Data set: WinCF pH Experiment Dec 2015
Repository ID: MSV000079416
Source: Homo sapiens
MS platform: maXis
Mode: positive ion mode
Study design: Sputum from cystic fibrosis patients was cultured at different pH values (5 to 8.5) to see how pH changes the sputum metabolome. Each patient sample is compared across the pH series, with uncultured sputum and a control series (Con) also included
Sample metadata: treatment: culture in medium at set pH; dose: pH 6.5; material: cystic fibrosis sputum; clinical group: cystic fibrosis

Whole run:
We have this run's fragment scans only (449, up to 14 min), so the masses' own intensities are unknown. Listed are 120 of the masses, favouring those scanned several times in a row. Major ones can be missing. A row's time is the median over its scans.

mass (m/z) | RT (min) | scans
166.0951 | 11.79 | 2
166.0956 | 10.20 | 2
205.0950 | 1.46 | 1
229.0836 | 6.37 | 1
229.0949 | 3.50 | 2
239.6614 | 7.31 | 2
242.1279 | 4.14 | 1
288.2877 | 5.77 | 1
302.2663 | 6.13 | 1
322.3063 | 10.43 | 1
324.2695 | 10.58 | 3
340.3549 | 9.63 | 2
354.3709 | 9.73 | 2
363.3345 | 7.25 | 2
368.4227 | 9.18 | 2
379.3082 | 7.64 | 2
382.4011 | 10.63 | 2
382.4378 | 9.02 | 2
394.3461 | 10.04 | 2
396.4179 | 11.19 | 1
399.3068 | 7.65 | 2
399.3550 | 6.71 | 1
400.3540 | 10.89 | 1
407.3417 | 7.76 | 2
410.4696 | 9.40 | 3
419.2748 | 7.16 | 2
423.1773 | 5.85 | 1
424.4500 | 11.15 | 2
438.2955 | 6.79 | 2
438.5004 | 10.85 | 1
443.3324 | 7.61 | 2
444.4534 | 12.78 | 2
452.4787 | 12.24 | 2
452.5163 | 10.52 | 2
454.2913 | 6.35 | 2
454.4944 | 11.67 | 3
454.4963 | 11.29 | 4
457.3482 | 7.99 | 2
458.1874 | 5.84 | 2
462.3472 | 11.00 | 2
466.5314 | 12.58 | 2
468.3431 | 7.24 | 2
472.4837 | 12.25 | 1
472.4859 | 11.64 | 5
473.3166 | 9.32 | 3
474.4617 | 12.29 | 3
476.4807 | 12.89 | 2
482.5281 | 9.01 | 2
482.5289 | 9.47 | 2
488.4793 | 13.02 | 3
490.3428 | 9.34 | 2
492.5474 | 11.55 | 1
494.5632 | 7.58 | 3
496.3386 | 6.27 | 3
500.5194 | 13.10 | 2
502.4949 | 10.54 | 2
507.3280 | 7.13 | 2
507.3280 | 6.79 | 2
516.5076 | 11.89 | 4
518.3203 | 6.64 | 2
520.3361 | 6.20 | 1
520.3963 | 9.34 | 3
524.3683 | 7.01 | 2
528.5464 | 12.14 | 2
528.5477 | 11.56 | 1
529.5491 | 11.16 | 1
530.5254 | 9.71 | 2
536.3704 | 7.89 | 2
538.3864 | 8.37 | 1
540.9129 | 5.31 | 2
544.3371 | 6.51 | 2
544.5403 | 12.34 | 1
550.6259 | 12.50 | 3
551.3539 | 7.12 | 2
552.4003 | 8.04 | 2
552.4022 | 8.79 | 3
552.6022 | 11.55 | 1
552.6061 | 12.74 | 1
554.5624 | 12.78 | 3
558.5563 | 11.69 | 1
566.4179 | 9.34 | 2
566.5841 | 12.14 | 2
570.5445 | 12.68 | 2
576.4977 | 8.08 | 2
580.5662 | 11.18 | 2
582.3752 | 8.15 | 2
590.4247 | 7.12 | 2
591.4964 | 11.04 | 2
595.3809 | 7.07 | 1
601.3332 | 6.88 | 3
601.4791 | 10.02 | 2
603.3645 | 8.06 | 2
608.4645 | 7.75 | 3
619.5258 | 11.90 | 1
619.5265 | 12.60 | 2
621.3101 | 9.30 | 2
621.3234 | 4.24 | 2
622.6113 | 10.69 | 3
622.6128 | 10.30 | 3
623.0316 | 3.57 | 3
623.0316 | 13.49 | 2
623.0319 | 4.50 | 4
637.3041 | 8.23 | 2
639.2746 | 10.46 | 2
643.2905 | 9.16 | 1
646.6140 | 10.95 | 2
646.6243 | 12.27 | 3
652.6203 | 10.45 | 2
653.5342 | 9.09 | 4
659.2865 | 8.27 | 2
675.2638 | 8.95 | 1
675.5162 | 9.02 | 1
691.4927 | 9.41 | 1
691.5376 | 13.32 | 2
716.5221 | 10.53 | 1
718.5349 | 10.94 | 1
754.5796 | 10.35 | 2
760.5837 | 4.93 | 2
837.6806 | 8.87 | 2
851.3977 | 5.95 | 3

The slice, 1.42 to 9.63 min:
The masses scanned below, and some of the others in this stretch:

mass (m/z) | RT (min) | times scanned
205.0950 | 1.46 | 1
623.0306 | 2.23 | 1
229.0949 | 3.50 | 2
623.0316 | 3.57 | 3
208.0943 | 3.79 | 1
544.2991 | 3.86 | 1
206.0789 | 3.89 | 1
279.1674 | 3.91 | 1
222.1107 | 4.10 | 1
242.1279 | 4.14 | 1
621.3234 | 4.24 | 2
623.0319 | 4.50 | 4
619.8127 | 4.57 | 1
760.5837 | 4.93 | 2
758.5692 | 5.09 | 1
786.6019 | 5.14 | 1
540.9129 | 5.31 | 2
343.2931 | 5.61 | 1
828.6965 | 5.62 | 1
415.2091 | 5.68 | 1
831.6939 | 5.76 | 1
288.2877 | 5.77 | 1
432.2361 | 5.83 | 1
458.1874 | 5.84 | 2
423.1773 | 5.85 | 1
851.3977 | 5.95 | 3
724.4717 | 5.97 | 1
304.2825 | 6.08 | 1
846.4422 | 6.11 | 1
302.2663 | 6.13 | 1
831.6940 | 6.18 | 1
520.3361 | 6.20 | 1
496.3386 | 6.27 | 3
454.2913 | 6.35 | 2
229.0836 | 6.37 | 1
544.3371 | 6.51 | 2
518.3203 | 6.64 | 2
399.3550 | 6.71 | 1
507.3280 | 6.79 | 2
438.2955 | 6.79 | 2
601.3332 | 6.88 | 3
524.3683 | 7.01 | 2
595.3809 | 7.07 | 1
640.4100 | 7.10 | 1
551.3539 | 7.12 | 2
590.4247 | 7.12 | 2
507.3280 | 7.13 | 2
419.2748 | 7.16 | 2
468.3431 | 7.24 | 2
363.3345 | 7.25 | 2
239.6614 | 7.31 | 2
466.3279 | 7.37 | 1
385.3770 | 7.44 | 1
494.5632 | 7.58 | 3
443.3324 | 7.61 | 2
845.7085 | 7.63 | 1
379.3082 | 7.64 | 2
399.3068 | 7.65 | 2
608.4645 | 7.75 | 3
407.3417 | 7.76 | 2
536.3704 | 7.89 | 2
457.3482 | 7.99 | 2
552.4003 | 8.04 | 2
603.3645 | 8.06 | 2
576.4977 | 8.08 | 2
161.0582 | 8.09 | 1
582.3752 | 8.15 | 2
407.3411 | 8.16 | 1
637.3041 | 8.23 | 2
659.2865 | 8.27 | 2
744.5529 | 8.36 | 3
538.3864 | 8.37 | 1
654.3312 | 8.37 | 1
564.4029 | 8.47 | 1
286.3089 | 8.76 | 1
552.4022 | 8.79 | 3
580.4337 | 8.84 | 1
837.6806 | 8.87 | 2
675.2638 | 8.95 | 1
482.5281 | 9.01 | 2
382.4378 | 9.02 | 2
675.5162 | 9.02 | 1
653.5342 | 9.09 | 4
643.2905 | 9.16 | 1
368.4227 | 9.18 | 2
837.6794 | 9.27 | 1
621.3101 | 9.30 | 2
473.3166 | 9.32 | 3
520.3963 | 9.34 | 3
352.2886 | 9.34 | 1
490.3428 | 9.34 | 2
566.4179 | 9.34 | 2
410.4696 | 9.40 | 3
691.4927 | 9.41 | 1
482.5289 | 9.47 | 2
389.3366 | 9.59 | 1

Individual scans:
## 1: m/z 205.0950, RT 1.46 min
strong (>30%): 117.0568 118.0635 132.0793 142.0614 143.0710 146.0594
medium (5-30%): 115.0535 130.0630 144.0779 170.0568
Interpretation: C11H13N2O2+; most likely C11H12N2O2 as [M+H]+. No structure assigned. A better scan would help confirm this.
Peaks:
  146.0594 = C9H8NO+ (C2H5NO lost)
  132.0793 = C9H10N+ (C2H3NO2 lost)
  118.0635 = C8H8N+ (C3H5NO2 lost)
  117.0568 = C8H7N+•
  115.0535 = C9H7+ (C2H6N2O2 lost)

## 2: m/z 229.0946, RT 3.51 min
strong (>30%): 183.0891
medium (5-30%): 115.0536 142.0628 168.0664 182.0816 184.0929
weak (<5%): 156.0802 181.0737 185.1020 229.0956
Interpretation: Ion formula probably C13H13N2O2+. A better scan would help confirm this.

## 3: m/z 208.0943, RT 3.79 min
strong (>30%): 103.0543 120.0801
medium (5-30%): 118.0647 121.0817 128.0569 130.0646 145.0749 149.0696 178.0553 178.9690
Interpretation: C11H14NO3+; most likely C11H13NO3 as [M+H]+. No structure assigned.
Peaks:
  130.0646 = C9H8N+ (C2H6O3 lost)
  120.0801 = C8H10N+ (C3H4O3 lost)
  118.0647 = C8H8N+ (C3H6O3 lost)
  103.0543 = C8H7+ (C3H7NO3 lost)
Ranked candidates for C11H13NO3 [M+H]+:
  N-acetylphenylalanine, CC(=O)NC(Cc1ccccc1)C(=O)O, p=0.17
  other, p=0.83

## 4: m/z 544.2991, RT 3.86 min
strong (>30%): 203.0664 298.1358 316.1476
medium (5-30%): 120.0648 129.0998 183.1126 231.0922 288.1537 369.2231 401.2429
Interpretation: Low-mass fragments fit 120.0648 C4H10NO3+.

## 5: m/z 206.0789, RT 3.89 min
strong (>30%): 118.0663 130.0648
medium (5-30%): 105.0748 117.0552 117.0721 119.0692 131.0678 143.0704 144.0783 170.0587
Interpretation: The ion is C11H12NO3+. A better scan would help confirm this.

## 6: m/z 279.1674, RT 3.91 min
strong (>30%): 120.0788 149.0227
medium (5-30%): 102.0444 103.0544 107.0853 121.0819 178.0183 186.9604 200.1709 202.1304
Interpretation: Low-mass fragments fit 107.0853 C8H11+.

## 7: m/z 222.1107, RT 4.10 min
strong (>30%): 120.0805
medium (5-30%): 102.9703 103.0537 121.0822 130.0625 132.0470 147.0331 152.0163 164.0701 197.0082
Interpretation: C12H16NO3+; most likely C12H15NO3 as [M+H]+. No structure assigned.
Peaks:
  164.0701 = C9H10NO2+ (C3H6O lost)
  120.0805 = C8H10N+ (C4H6O3 lost)
  103.0537 = C8H7+ (C4H9NO3 lost)

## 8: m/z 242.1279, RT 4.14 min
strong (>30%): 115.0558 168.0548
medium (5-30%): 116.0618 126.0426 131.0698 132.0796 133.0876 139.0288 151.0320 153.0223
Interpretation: Ion formula probably C13H21ClNO+. Some main peaks are unassigned, so the spectrum may be mixed.

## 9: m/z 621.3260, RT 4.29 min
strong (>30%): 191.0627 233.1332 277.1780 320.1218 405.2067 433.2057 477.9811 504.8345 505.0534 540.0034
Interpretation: Ion formula probably C31H49N4O7S+.
Peaks:
  277.1780 = C17H25O3+
  233.1332 = C18H17+
  191.0627 = C10H11N2S+
Ranked candidates for C31H48N4O7S [M+H]+:
  terlakiren, CSCC(NC(=O)C(Cc1ccccc1)NC(=O)N1CCOCC1)C(=O)NC(CC1CCCCC1)C(O)C(=O)OC(C)C, p=0.50
  other, p=0.50

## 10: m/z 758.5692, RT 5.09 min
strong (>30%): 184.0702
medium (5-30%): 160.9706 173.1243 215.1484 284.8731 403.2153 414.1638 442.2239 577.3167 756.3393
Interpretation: The ion is C42H81NO8P+. A better scan would help confirm this.

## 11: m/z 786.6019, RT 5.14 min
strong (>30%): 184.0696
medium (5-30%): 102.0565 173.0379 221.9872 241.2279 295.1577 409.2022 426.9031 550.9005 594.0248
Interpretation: The ion is C44H85NO8P+. A better scan would help confirm this.

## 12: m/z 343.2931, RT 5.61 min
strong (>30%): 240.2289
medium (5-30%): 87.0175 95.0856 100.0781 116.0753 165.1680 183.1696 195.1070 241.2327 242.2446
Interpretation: The ion is C19H39N2O3+. Some main peaks are unassigned, so the spectrum may be mixed.

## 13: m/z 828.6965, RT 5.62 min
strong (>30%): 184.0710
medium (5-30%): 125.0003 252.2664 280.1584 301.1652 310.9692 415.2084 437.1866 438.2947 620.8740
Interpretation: A weak lead: SM 42:3;O2, C47H91N2O6P, [M+NH4]+. A better scan would help confirm this.
Peaks:
  252.2664 = C17H34N+
  125.0003 = C2H6O4P+

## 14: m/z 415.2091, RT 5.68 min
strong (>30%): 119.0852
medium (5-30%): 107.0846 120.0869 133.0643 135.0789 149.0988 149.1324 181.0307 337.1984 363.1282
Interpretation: The ion is C24H31O6+. A better scan would help confirm this.
Peaks:
  149.1324 = C11H17+
  135.0789 = C9H11O+
  133.0643 = C9H9O+
  119.0852 = C9H11+
  107.0846 = C8H11+
Ranked candidates:
  Dimethyldibenzylidene sorbitol, Cc1ccc(C2OC3COC(c4ccc(C)c(C)c4)OC3C(C(O)CO)O2)cc1C as [M+H]+, p=0.12
  COCC(Cc1ccc(OC)c(OC)c1)C(COC)Cc1cc(OC)c2c(c1)OCO2 as [M+H-H2O]+, p=0.04
  other, p=0.84

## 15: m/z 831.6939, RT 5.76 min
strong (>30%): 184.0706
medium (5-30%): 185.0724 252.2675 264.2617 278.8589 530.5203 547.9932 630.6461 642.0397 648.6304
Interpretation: Ion formula probably C47H96N2O7P+. A better scan would help confirm this.

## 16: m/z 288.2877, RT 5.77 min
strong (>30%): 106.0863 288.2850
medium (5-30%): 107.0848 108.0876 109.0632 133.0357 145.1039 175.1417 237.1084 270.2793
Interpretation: Low-mass fragments fit 106.0863 C4H12NO2+. Ranked ion formulas (unconfirmed): C17H38NO2+, score 0.40.

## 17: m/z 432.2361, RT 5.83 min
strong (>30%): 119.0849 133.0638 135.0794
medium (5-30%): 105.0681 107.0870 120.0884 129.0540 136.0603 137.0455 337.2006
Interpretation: Ion formula probably C24H34NO6+.
Peaks:
  337.2006 = C19H29O5+ (C5H5NO lost)
  137.0455 = C7H7NO2+•
  136.0603 = C4H10NO4+
  135.0794 = C9H11O+
  133.0638 = C9H9O+
  129.0540 = C6H9O3+
  119.0849 = C9H11+

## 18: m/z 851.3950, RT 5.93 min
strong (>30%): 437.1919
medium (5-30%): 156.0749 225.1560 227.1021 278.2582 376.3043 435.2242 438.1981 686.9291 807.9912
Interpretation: Ion formula probably C48H60NaO12+. A better scan would help confirm this.
Peaks:
  227.1021 = C13H16NaO2+

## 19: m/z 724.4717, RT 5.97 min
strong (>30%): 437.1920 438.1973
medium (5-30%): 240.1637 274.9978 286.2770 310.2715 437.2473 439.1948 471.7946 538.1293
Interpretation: Ion formula probably C41H67NNaO8+. This ion alone may not settle the call.
Peaks:
  437.2473 = C22H38NaO7+
  437.1920 = C24H30NaO6+

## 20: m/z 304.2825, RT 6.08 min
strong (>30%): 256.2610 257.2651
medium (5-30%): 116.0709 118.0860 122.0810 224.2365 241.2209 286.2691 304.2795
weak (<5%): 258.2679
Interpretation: Ion formula probably C17H38NO3+. A better scan would help confirm this.
Peaks:
  256.2610 = C16H34NO+ (CH4O2 lost)
  224.2365 = C15H30N+
  122.0810 = C4H12NO3+ (C13H26 lost)
  118.0860 = C5H12NO2+ (C12H26O lost)
  116.0709 = C5H10NO2+

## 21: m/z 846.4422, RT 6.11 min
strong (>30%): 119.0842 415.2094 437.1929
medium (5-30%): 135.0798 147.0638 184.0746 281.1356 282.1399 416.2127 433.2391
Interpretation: Ion formula probably C48H64NO12+. This ion alone may not settle the call.
Peaks:
  437.1929 = C26H29O6+
  415.2094 = C24H31O6+
  281.1356 = C15H21O5+
  147.0638 = C6H11O4+
  135.0798 = C9H11O+
  119.0842 = C9H11+

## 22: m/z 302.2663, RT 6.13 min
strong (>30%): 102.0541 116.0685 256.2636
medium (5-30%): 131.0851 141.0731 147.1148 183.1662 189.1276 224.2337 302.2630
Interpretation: Ion formula probably C17H36NO3+.

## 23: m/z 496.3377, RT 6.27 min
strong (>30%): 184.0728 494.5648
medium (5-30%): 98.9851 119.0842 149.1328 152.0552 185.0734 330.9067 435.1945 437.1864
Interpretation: Ion formula probably C24H51NO7P+.

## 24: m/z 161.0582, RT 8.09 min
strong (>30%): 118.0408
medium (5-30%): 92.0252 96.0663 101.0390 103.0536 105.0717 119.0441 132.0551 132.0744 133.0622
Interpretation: C10H9O2+; most likely C10H8O2 as [M+H]+. No structure assigned.
Peaks:
  118.0408 = C8H6O+•
  103.0536 = C8H7+ (C2H2O2 lost)
  101.0390 = C8H5+ (C2H4O2 lost)
  92.0252 = C6H4O+•

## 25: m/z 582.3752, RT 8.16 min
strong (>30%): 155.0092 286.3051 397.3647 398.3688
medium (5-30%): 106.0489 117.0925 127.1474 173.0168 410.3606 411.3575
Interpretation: A weak lead: LPS 22:0, C28H56NO9P, [M+H]+.
Peaks:
  410.3606 = C25H48NO3+ (C3H9O6P lost)
  397.3647 = C25H49O3+ (C3H8NO6P lost)
  155.0092 = C3H8O5P+
  127.1474 = C9H19+
  106.0489 = C3H8NO3+

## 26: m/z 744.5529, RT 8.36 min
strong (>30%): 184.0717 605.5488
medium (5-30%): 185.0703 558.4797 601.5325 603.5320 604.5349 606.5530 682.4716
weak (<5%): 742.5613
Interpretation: Ion formula probably C41H79NO8P+. Class: Glycerophospholipids.
Peaks:
  605.5488 = C39H73O4+ (C2H6NO4P lost)
  603.5320 = C39H71O4+ (C2H8NO4P lost)

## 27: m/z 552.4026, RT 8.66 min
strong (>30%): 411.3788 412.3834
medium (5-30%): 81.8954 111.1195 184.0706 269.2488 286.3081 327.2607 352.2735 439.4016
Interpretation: Ion formula probably C28H59NO7P+. A better scan would help confirm this.

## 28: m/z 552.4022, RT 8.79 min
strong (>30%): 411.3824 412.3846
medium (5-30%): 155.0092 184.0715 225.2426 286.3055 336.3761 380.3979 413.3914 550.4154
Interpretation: Ion formula probably C28H59NO7P+. A better scan would help confirm this.
Peaks:
  411.3824 = C26H51O3+ (C2H8NO4P lost)
  155.0092 = C3H8O5P+

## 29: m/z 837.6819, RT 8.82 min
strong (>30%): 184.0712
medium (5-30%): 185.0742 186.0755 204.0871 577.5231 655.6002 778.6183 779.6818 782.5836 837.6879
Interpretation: Ion formula probably C49H94N2O6P+.

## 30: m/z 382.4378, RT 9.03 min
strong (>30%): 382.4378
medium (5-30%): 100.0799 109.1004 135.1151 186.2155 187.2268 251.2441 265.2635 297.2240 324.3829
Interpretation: Low-mass fragments fit 109.1004 C8H13+.

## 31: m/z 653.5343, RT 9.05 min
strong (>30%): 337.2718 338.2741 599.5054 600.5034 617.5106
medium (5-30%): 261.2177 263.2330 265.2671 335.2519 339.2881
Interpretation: Ion formula probably C39H73O7+. A better scan would help confirm this. Some main peaks are unassigned, so the spectrum may be mixed.

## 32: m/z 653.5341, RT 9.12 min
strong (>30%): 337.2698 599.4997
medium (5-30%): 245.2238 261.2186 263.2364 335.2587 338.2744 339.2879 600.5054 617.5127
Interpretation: Ion formula probably C39H73O7+.
Peaks:
  617.5127 = C39H69O5+ (2 H2O lost)
  599.4997 = C39H67O4+ (3 H2O lost)
  339.2879 = C21H39O3+
  335.2587 = C21H35O3+
  263.2364 = C18H31O+
  261.2186 = C18H29O+
  245.2238 = C18H29+

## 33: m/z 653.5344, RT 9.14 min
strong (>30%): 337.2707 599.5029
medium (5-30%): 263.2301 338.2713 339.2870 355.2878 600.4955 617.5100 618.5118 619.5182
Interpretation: Ion formula probably C39H73O7+.
Peaks:
  617.5100 = C39H69O5+ (2 H2O lost)
  599.5029 = C39H67O4+ (3 H2O lost)
  339.2870 = C21H39O3+
  337.2707 = C21H37O3+

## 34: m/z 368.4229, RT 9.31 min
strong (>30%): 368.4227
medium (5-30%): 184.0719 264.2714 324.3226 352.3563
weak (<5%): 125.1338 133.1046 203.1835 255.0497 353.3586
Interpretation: Unassigned.

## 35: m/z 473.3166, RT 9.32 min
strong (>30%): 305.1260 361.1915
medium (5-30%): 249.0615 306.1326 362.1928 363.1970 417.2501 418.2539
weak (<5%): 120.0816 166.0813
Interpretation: Ion formula probably C29H46O3P+. Class: Benzene and substituted derivatives. A better scan would help confirm this.
Peaks:
  361.1915 = C21H30O3P+ (C8H16 lost)
Ranked candidates for C29H45O3P [M+H]+:
  bis(2,4-ditert-butylphenyl) methyl phosphite, COP(Oc1ccc(C(C)(C)C)cc1C(C)(C)C)Oc1ccc(C(C)(C)C)cc1C(C)(C)C, p=0.19
  CC(C)(C)c1ccc(OP(C)(=O)Oc2ccc(C(C)(C)C)cc2C(C)(C)C)c(C(C)(C)C)c1, p=0.10
  other, p=0.71

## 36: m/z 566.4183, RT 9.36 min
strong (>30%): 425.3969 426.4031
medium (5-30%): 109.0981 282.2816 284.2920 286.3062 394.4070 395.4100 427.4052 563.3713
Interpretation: A weak lead: LPE 24:0, C29H60NO7P, [M+H]+. A better scan would help confirm this.
Peaks:
  425.3969 = C27H53O3+ (C2H8NO4P lost)
  284.2920 = C18H38NO+

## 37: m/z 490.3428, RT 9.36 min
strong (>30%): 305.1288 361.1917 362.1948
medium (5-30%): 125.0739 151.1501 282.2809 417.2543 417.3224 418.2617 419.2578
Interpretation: Ion formula probably C29H49NO3P+. This ion alone may not settle the call.
Peaks:
  419.2578 = C24H38NO3P+•
  418.2617 = C25H39O3P+•
  417.2543 = C25H38O3P+ (C4H11N lost)
  361.1917 = C21H30O3P+ (C8H19N lost)
  305.1288 = C17H22O3P+ (C12H27N lost)

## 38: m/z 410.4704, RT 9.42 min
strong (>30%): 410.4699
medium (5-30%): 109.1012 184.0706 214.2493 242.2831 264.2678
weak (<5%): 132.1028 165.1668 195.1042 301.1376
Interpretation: Low-mass fragments fit 109.1012 C8H13+.

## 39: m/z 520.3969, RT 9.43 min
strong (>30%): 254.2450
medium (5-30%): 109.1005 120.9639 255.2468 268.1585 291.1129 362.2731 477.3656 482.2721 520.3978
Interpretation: Low-mass fragments fit 109.1005 C8H13+.

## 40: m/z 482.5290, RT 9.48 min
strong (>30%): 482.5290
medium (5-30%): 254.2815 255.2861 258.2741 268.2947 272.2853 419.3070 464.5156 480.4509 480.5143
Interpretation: Not annotated.

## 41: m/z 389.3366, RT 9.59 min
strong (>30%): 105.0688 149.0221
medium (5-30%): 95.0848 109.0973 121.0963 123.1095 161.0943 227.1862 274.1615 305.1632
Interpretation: Ion formula probably C24H46NaO2+. Some main peaks are unassigned, so the spectrum may be mixed.

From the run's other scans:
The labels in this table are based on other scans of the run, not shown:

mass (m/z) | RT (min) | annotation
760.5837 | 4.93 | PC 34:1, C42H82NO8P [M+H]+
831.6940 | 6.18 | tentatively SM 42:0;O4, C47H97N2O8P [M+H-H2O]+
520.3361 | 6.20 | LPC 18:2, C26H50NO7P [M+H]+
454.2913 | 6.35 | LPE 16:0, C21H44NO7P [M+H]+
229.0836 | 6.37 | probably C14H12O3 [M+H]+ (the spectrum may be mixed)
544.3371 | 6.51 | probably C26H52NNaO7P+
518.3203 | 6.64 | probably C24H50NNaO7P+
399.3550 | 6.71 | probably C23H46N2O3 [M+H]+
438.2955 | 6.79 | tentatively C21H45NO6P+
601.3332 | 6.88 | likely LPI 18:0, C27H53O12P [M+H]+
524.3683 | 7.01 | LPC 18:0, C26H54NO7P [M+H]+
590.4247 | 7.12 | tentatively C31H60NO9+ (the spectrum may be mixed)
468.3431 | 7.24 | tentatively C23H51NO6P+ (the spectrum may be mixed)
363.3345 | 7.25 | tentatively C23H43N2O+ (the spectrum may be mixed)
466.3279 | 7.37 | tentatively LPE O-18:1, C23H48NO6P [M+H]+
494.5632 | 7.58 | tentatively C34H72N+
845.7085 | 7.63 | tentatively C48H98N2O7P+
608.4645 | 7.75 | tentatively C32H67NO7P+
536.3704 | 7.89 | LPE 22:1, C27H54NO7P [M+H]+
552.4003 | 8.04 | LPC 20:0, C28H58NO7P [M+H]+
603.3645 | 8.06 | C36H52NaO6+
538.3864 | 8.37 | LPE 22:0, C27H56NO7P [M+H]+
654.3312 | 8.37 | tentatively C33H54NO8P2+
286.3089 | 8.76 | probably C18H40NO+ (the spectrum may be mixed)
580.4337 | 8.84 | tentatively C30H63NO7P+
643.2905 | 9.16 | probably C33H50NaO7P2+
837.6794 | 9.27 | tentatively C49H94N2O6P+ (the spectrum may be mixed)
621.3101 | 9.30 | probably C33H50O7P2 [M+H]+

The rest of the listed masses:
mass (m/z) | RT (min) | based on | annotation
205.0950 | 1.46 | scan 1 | probably C11H12N2O2 [M+H]+
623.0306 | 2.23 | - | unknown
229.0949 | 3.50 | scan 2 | tentatively C13H13N2O2+
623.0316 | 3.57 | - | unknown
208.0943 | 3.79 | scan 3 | probably C11H13NO3 [M+H]+
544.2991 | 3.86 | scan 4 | unknown
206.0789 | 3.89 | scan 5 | probably C11H12NO3+
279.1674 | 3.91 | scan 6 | unknown
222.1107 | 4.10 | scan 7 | probably C12H15NO3 [M+H]+
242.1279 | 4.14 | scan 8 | tentatively C13H21ClNO+ (the spectrum may be mixed)
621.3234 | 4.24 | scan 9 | tentatively C31H49N4O7S+
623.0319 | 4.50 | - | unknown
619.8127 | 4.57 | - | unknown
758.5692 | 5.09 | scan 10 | probably C42H81NO8P+
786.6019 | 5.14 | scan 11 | probably C44H85NO8P+
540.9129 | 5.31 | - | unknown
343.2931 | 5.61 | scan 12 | probably C19H39N2O3+ (the spectrum may be mixed)
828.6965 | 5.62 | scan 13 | tentatively SM 42:3;O2, C47H91N2O6P [M+NH4]+
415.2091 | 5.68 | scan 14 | probably C24H31O6+
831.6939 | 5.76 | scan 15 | tentatively C47H96N2O7P+
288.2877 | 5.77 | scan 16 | unknown
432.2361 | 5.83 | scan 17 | tentatively C24H34NO6+
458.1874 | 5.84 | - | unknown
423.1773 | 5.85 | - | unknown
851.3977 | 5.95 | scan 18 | tentatively C48H60NaO12+
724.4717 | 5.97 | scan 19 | tentatively C41H67NNaO8+
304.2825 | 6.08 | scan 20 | tentatively C17H38NO3+
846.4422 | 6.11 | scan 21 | tentatively C48H64NO12+
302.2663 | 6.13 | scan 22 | tentatively C17H36NO3+
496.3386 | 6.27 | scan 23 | tentatively C24H51NO7P+
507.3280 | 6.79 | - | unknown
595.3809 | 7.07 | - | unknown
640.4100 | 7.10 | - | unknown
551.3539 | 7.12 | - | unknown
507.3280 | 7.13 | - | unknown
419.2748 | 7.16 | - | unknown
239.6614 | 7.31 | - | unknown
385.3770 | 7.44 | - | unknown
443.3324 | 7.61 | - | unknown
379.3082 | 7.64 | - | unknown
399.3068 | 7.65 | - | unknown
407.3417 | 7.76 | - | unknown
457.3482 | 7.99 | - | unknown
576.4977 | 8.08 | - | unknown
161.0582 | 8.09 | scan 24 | probably C10H8O2 [M+H]+
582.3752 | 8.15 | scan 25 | tentatively LPS 22:0, C28H56NO9P [M+H]+
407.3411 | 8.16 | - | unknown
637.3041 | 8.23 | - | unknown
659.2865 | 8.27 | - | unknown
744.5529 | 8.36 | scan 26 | tentatively C41H79NO8P+
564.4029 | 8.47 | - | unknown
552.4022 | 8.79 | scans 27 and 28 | tentatively C28H59NO7P+
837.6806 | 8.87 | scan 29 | tentatively C49H94N2O6P+
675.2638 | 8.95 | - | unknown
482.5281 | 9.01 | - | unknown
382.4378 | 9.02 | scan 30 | unknown
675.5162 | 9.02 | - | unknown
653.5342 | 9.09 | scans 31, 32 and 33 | tentatively C39H73O7+ (the spectrum may be mixed)
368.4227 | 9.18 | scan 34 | unknown
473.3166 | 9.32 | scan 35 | tentatively C29H46O3P+
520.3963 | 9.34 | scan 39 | unknown
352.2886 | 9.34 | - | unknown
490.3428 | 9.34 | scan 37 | tentatively C29H49NO3P+
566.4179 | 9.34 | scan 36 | tentatively LPE 24:0, C29H60NO7P [M+H]+
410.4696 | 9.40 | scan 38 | unknown
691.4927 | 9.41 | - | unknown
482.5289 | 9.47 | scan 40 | unknown
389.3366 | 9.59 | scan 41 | tentatively C24H46NaO2+ (the spectrum may be mixed)